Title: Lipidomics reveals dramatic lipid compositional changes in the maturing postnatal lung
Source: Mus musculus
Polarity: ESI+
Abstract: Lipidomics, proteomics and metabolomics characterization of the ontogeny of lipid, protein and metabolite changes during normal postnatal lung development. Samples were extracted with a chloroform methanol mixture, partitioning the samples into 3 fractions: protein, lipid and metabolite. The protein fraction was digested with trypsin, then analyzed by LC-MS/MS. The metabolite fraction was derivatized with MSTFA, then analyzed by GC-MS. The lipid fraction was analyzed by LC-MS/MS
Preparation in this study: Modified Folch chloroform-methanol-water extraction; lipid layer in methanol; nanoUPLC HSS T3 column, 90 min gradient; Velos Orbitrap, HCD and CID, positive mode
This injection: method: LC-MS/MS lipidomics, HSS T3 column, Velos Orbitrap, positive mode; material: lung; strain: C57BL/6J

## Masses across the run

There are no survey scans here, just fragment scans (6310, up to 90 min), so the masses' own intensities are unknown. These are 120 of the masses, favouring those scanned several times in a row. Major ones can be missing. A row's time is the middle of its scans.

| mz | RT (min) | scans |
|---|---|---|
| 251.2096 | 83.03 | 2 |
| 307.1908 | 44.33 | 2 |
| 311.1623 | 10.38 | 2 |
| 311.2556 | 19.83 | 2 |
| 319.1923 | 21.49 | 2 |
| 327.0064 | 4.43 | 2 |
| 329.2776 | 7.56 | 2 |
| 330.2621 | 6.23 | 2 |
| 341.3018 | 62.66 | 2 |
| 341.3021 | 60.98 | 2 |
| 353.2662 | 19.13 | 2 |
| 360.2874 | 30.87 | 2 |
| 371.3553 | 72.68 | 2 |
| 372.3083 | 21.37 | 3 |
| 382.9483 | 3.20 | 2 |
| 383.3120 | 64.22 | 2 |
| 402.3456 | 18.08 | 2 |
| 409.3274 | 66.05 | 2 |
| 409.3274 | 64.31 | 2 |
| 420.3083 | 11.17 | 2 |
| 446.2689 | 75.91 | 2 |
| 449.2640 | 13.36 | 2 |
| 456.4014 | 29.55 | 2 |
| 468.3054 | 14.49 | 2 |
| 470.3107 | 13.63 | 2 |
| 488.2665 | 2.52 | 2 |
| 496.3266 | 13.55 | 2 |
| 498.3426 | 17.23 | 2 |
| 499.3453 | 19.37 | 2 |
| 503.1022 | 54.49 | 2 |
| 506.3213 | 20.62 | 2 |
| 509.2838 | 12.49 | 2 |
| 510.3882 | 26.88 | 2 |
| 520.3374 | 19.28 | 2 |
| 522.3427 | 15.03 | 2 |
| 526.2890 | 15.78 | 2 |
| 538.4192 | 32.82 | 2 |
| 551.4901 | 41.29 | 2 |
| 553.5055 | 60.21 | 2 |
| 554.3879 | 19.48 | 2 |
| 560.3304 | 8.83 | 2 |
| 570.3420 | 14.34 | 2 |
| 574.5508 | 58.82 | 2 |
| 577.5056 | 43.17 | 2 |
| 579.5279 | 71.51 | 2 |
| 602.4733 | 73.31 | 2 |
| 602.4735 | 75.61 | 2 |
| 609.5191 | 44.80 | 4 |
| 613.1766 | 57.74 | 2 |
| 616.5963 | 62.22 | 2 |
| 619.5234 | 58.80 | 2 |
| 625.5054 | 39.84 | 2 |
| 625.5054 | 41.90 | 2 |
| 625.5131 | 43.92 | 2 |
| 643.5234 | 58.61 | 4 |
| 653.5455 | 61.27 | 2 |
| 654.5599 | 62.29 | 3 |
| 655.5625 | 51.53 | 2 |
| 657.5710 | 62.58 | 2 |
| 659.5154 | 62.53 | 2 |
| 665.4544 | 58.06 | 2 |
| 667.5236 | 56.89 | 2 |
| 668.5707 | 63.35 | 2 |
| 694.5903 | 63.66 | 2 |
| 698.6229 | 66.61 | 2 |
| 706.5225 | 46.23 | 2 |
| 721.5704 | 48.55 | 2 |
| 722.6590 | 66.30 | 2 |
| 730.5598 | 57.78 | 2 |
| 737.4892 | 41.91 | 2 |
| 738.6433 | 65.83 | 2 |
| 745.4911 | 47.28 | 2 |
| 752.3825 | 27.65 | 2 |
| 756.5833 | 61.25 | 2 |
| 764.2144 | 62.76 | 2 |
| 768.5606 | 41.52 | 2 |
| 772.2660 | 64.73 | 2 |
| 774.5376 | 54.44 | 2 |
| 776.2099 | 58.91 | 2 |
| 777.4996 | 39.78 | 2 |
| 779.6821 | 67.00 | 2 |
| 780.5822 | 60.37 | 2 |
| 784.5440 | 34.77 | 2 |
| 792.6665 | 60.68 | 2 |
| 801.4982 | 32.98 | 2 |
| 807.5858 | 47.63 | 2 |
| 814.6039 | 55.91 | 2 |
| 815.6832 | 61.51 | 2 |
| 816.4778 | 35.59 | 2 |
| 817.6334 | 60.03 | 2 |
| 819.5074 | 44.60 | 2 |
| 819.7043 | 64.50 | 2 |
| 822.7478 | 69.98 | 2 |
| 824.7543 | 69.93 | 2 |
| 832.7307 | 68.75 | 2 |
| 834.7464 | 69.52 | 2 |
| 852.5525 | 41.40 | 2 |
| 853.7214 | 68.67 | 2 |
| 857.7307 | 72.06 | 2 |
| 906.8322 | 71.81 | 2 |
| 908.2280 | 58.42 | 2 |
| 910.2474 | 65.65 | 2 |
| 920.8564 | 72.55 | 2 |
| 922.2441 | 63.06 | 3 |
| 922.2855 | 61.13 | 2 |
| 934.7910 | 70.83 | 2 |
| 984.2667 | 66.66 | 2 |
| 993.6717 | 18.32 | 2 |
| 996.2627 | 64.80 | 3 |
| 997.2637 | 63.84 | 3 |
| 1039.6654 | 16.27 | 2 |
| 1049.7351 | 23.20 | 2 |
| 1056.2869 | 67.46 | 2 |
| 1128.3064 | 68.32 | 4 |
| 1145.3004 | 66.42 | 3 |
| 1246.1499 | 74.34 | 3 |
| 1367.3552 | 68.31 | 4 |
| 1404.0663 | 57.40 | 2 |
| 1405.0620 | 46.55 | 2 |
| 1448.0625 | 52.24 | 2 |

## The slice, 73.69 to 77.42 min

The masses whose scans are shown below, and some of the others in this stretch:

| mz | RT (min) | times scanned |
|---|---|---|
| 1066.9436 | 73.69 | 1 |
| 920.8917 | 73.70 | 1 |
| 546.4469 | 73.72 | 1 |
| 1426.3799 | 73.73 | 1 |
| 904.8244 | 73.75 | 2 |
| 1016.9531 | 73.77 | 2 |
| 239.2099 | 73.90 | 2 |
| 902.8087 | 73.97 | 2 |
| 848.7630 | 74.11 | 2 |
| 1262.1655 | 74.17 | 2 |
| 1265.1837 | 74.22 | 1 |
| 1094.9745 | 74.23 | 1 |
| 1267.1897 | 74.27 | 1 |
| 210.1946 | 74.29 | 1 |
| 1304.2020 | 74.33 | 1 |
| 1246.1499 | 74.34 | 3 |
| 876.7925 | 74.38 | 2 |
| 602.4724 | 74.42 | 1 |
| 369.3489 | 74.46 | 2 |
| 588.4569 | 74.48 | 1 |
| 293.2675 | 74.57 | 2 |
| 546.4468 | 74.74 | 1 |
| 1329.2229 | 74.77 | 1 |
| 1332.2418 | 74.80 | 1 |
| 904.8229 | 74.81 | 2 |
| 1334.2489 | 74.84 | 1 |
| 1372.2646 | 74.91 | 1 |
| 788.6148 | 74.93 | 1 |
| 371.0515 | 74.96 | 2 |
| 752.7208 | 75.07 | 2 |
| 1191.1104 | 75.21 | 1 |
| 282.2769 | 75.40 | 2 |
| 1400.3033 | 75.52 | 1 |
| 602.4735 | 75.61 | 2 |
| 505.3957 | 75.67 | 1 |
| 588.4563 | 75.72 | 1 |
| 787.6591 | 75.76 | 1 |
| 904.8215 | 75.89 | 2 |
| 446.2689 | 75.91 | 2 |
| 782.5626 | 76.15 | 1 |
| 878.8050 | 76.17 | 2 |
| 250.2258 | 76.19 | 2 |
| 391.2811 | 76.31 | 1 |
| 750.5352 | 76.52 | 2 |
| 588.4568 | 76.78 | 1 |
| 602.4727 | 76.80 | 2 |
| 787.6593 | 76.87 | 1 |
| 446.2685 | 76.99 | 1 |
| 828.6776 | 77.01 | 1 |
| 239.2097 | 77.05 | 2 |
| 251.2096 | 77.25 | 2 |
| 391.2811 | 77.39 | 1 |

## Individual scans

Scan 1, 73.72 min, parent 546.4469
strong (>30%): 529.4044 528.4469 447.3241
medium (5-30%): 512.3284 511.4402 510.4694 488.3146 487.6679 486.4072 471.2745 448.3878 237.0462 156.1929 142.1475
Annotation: Best ion formula, uncertain: C34H60NO4+. Much of the strong signal is not assigned to this ion.

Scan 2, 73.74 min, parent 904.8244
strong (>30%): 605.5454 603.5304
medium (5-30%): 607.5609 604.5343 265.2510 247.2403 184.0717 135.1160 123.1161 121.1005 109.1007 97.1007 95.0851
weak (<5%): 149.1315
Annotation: [M+NH4]+ of TG 54:2, C57H106O6 (rule-based lipid annotation).
Peak assignments:
95.0851 C7H11+
97.1007 C7H13+
109.1007 C8H13+
121.1005 C9H13+
123.1161 C9H15+
135.1160 C10H15+
149.1315 C11H17+
247.2403 C18H31+
265.2510 C18H33O+
603.5304 C39H71O4+
605.5454 C39H73O4+
607.5609 C39H75O4+

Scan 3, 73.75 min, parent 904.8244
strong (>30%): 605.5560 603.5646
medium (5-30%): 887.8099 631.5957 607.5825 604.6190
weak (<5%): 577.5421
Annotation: Ion formula C57H110NO6+; adduct and structure open.

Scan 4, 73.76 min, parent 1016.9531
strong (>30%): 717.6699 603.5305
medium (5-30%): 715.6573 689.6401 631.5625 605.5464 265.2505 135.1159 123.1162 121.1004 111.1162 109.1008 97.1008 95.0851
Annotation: triacylglycerol; TG 62:2; C65H122O6; [M+NH4]+.
Peak assignments:
95.0851 C7H11+
97.1008 C7H13+
109.1008 C8H13+
111.1162 C8H15+
121.1004 C9H13+
123.1162 C9H15+
135.1159 C10H15+
265.2505 C18H33O+
603.5305 C39H71O4+
605.5464 C39H73O4+
631.5625 C41H75O4+
689.6401 C45H85O4+
715.6573 C47H87O4+
717.6699 C47H89O4+

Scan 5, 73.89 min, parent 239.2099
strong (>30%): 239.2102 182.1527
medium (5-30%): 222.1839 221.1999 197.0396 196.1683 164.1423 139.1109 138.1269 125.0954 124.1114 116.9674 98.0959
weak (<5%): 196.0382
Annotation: Likely formula C14H26N2O ([M+H]+, ion C14H27N2O+). Confidence 0.72.
Peak assignments:
98.0959 C6H12N+
124.1114 C8H14N+
125.0954 C8H13O+
138.1269 C9H16N+
139.1109 C9H15O+
164.1423 C11H18N+ (C3H9NO lost)
182.1527 C11H20NO+ (C3H7N lost)
196.1683 C12H22NO+ (C2H5N lost)
221.1999 C14H25N2+ (H2O lost)
222.1839 C14H24NO+ (NH3 lost)
239.2102 C14H27N2O+ precursor

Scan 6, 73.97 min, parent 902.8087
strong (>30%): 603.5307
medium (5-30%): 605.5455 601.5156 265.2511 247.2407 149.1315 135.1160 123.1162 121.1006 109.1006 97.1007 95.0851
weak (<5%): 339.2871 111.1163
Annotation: Level 3: TG 54:3 | C57H104O6 | [M+NH4]+. Sum composition; the individual chains are not resolved.
Peak assignments:
95.0851 C7H11+
97.1007 C7H13+
109.1006 C8H13+
111.1163 C8H15+
121.1006 C9H13+
123.1162 C9H15+
135.1160 C10H15+
149.1315 C11H17+
247.2407 C18H31+
265.2511 C18H33O+
339.2871 C21H39O3+
601.5156 C39H69O4+
603.5307 C39H71O4+
605.5455 C39H73O4+

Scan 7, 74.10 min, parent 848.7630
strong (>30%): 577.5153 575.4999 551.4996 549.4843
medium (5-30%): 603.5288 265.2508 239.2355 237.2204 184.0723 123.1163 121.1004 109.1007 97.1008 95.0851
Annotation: [M+NH4]+ of TG 50:2, C53H98O6 (rule-based lipid annotation).
Peak assignments:
95.0851 C7H11+
97.1008 C7H13+
109.1007 C8H13+
121.1004 C9H13+
123.1163 C9H15+
237.2204 C16H29O+
239.2355 C16H31O+
265.2508 C18H33O+
549.4843 C35H65O4+
551.4996 C35H67O4+
575.4999 C37H67O4+
577.5153 C37H69O4+
603.5288 C39H71O4+

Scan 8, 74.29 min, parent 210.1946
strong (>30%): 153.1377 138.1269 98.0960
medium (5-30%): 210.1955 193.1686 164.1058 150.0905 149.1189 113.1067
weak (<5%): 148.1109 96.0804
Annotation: Likely formula C12H23N3 ([M+H]+, ion C12H24N3+). Confidence 0.85.
Peak assignments:
96.0804 C6H10N+
98.0960 C6H12N+
113.1067 C6H13N2+ (C6H11N lost)
138.1269 C9H16N+ (C3H8N2 lost)
153.1377 C9H17N2+ (C3H7N lost)
193.1686 C12H21N2+ (NH3 lost)
210.1955 C12H24N3+ precursor

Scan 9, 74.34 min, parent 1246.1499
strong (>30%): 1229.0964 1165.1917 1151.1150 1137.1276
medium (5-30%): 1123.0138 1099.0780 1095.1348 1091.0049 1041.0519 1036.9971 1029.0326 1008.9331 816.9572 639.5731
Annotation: Best ion formula, uncertain: C90H149O+. A better scan would help confirm this. Much of the strong signal is not assigned to this ion.

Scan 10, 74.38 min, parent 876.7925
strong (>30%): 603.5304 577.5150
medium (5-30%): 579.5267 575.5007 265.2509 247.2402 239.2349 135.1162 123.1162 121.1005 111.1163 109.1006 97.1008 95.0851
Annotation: [M+NH4]+ of TG 52:2, C55H102O6 (rule-based lipid annotation).
Peak assignments:
95.0851 C7H11+
97.1008 C7H13+
109.1006 C8H13+
111.1163 C8H15+
121.1005 C9H13+
123.1162 C9H15+
135.1162 C10H15+
239.2349 C16H31O+
247.2402 C18H31+
265.2509 C18H33O+
575.5007 C37H67O4+
577.5150 C37H69O4+
603.5304 C39H71O4+

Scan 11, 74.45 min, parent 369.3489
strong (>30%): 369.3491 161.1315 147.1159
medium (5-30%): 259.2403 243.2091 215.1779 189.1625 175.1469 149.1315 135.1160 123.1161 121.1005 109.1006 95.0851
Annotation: Ion formula C27H45+; adduct and structure open. Confidence 1.00. Likely class: Steroids and steroid derivatives.
Peak assignments:
95.0851 C7H11+
109.1006 C8H13+
121.1005 C9H13+
123.1161 C9H15+
135.1160 C10H15+
147.1159 C11H15+
149.1315 C11H17+
161.1315 C12H17+
175.1469 C13H19+
189.1625 C14H21+
215.1779 C16H23+
243.2091 C18H27+
259.2403 C19H31+
369.3491 C27H45+ precursor

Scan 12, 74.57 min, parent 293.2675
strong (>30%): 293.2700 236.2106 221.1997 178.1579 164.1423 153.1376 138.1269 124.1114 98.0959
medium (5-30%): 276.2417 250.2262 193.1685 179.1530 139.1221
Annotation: Likely formula C17H32N4 ([M+H]+, ion C17H33N4+). Confidence 0.95.
Peak assignments:
98.0959 C6H12N+
124.1114 C8H14N+
138.1269 C9H16N+
139.1221 C8H15N2+
153.1376 C9H17N2+
164.1423 C11H18N+
178.1579 C12H20N+
179.1530 C11H19N2+
193.1685 C12H21N2+
221.1997 C14H25N2+ (C3H8N2 lost)
236.2106 C14H26N3+ (C3H7N lost)
250.2262 C15H28N3+ (C2H5N lost)
276.2417 C17H30N3+ (NH3 lost)
293.2700 C17H33N4+ precursor

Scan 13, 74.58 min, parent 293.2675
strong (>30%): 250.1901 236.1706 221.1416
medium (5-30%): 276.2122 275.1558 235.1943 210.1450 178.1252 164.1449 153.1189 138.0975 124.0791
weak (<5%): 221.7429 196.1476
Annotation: Ion formula C17H33N4+; adduct and structure open. A better scan would help confirm this. Much of the strong signal is not assigned to this ion.

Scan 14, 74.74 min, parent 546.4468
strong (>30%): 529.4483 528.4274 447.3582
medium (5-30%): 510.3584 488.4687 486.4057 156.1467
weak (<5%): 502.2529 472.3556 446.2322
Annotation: Best ion formula, uncertain: C34H60NO4+. Confidence 0.65.
Peak assignments:
447.3582 C32H47O+
529.4483 C34H59NO3+•

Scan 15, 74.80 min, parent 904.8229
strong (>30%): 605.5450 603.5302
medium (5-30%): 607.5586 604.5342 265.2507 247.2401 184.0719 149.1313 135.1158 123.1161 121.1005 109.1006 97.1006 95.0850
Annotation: Level 3: TG 54:2 | C57H106O6 | [M+NH4]+.
Peak assignments:
95.0850 C7H11+
97.1006 C7H13+
109.1006 C8H13+
121.1005 C9H13+
123.1161 C9H15+
135.1158 C10H15+
149.1313 C11H17+
247.2401 C18H31+
265.2507 C18H33O+
603.5302 C39H71O4+
605.5450 C39H73O4+

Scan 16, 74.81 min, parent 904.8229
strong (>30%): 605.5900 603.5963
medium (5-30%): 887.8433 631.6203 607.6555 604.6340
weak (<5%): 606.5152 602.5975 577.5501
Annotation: Ion formula C57H110NO6+; adduct and structure open. A better scan would help confirm this.

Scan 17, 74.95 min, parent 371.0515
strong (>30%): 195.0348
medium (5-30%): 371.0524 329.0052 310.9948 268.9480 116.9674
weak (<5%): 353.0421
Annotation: Likely metal adduct ion. Confidence 0.78.

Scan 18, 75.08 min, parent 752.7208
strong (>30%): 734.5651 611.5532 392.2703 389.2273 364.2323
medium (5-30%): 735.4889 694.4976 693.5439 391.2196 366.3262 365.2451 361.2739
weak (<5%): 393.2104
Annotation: Best ion formula, uncertain: C51H94NO2+.

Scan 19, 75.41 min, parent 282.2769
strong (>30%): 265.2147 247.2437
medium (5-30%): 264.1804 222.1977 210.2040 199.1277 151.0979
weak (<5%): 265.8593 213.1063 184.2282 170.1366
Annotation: Best ion formula, uncertain: C18H36NO+. Much of the strong signal is not assigned to this ion.

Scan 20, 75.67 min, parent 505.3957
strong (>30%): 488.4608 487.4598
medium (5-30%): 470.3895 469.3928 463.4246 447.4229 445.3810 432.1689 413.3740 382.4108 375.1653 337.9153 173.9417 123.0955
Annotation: Best ion formula, uncertain: C30H53N2O4+. A better scan would help confirm this. Much of the strong signal is not assigned to this ion.

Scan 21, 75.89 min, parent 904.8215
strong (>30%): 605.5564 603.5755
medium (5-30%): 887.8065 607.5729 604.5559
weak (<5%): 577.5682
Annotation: Best ion formula, uncertain: C57H110NO6+.

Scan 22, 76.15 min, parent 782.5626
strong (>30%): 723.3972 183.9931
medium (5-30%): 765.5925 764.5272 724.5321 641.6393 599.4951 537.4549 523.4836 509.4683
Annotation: Best ion formula, uncertain: C44H81NO8P+. Confidence 0.57.
Peak assignments:
509.4683 C36H61O+
523.4836 C37H63O+
764.5272 C44H77O8P+•

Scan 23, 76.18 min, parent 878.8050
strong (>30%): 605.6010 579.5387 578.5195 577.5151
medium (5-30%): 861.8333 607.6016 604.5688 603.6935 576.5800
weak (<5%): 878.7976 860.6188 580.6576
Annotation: Ion formula C55H108NO6+; adduct and structure open. A better scan would help confirm this.

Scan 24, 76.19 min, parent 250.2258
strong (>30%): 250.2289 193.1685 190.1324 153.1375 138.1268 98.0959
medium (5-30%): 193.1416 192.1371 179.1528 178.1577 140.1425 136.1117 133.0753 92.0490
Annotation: Low-mass fragments fit 153.1375 C9H17N2+, 140.1425 C9H18N+, 138.1268 C9H16N+, 136.1117 C9H14N+, 98.0959 C6H12N+, 92.0490 C6H6N+.

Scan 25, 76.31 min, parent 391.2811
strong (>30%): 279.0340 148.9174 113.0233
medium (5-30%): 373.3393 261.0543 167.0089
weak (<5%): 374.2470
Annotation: Best ion formula, uncertain: C24H39O4+. Much of the strong signal is not assigned to this ion.

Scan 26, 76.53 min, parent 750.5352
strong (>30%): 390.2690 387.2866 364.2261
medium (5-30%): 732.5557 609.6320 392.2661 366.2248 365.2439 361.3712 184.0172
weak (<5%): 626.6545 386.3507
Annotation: Ion formula C43H77NO7P+; adduct and structure open. Confidence 0.96. Likely class: Glycerophospholipids. A better scan would help confirm this.
Peak assignments:
364.2261 C24H30NO2+
387.2866 C25H39O3+

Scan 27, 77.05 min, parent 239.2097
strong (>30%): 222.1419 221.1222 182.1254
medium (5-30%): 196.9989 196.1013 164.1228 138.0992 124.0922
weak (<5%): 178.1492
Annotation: Ion formula C14H27N2O+; adduct and structure open. A better scan would help confirm this. Much of the strong signal is not assigned to this ion.

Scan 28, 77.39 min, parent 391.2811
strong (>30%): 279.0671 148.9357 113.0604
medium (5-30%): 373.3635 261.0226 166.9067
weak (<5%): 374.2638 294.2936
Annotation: Best ion formula, uncertain: C24H39O4+. Much of the strong signal is not assigned to this ion.

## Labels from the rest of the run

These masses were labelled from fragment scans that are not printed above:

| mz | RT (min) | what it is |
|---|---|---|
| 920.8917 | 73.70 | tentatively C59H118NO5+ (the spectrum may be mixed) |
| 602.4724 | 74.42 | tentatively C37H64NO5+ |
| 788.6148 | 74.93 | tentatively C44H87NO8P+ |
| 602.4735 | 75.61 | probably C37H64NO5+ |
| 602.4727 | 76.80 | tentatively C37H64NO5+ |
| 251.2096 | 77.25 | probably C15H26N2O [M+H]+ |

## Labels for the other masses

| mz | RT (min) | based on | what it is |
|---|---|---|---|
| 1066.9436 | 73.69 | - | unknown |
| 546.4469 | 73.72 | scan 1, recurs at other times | tentatively C34H60NO4+ (the spectrum may be mixed) (perhaps background, or a peak's tail) |
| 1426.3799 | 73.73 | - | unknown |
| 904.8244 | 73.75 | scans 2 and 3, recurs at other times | TG 54:2, C57H106O6 [M+NH4]+ (perhaps background, or a peak's tail) |
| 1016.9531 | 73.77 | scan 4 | TG 62:2, C65H122O6 [M+NH4]+ |
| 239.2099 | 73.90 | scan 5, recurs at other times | probably C14H26N2O [M+H]+ (perhaps background, or a peak's tail) |
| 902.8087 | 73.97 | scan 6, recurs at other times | TG 54:3, C57H104O6 [M+NH4]+ (perhaps background, or a peak's tail) |
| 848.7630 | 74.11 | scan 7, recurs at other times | TG 50:2, C53H98O6 [M+NH4]+ (perhaps background, or a peak's tail) |
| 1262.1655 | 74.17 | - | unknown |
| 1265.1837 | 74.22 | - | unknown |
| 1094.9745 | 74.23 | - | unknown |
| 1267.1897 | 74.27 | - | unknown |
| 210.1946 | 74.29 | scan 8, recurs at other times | probably C12H23N3 [M+H]+ (perhaps background, or a peak's tail) |
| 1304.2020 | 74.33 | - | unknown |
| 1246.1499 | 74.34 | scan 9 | tentatively C90H149O+ (the spectrum may be mixed) |
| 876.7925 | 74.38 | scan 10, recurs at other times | TG 52:2, C55H102O6 [M+NH4]+ (perhaps background, or a peak's tail) |
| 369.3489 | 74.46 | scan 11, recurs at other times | C27H45+ (perhaps background, or a peak's tail) |
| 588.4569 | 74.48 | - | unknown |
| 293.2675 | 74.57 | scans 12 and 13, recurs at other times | probably C17H32N4 [M+H]+ (perhaps background, or a peak's tail) |
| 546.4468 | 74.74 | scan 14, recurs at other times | tentatively C34H60NO4+ (perhaps background, or a peak's tail) |
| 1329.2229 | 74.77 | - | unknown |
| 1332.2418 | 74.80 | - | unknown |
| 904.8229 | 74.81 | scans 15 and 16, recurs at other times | TG 54:2, C57H106O6 [M+NH4]+ (perhaps background, or a peak's tail) |
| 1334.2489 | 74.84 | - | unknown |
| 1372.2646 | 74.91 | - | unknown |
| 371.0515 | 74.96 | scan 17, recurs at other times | probably a metal adduct ion (perhaps background, or a peak's tail) |
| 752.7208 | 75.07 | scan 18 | tentatively C51H94NO2+ |
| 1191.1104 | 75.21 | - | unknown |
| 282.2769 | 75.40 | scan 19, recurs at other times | tentatively C18H36NO+ (the spectrum may be mixed) (perhaps background, or a peak's tail) |
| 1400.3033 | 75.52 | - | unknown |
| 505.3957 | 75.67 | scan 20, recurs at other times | tentatively C30H53N2O4+ (the spectrum may be mixed) (perhaps background, or a peak's tail) |
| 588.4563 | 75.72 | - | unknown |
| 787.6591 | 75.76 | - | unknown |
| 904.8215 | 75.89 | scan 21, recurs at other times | tentatively C57H110NO6+ (perhaps background, or a peak's tail) |
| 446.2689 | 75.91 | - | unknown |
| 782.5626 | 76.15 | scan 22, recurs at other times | tentatively C44H81NO8P+ (perhaps background, or a peak's tail) |
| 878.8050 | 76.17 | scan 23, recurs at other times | probably C55H108NO6+ (perhaps background, or a peak's tail) |
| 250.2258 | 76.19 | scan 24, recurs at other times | unknown (perhaps background, or a peak's tail) |
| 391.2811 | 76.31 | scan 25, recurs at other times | tentatively C24H39O4+ (the spectrum may be mixed) (perhaps background, or a peak's tail) |
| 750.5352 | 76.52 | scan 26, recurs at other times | probably C43H77NO7P+ (perhaps background, or a peak's tail) |
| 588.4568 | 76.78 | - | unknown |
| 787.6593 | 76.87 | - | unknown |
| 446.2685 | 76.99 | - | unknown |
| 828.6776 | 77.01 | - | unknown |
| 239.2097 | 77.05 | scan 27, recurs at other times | probably C14H27N2O+ (the spectrum may be mixed) (perhaps background, or a peak's tail) |
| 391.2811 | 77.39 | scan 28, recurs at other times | tentatively C24H39O4+ (the spectrum may be mixed) (perhaps background, or a peak's tail) |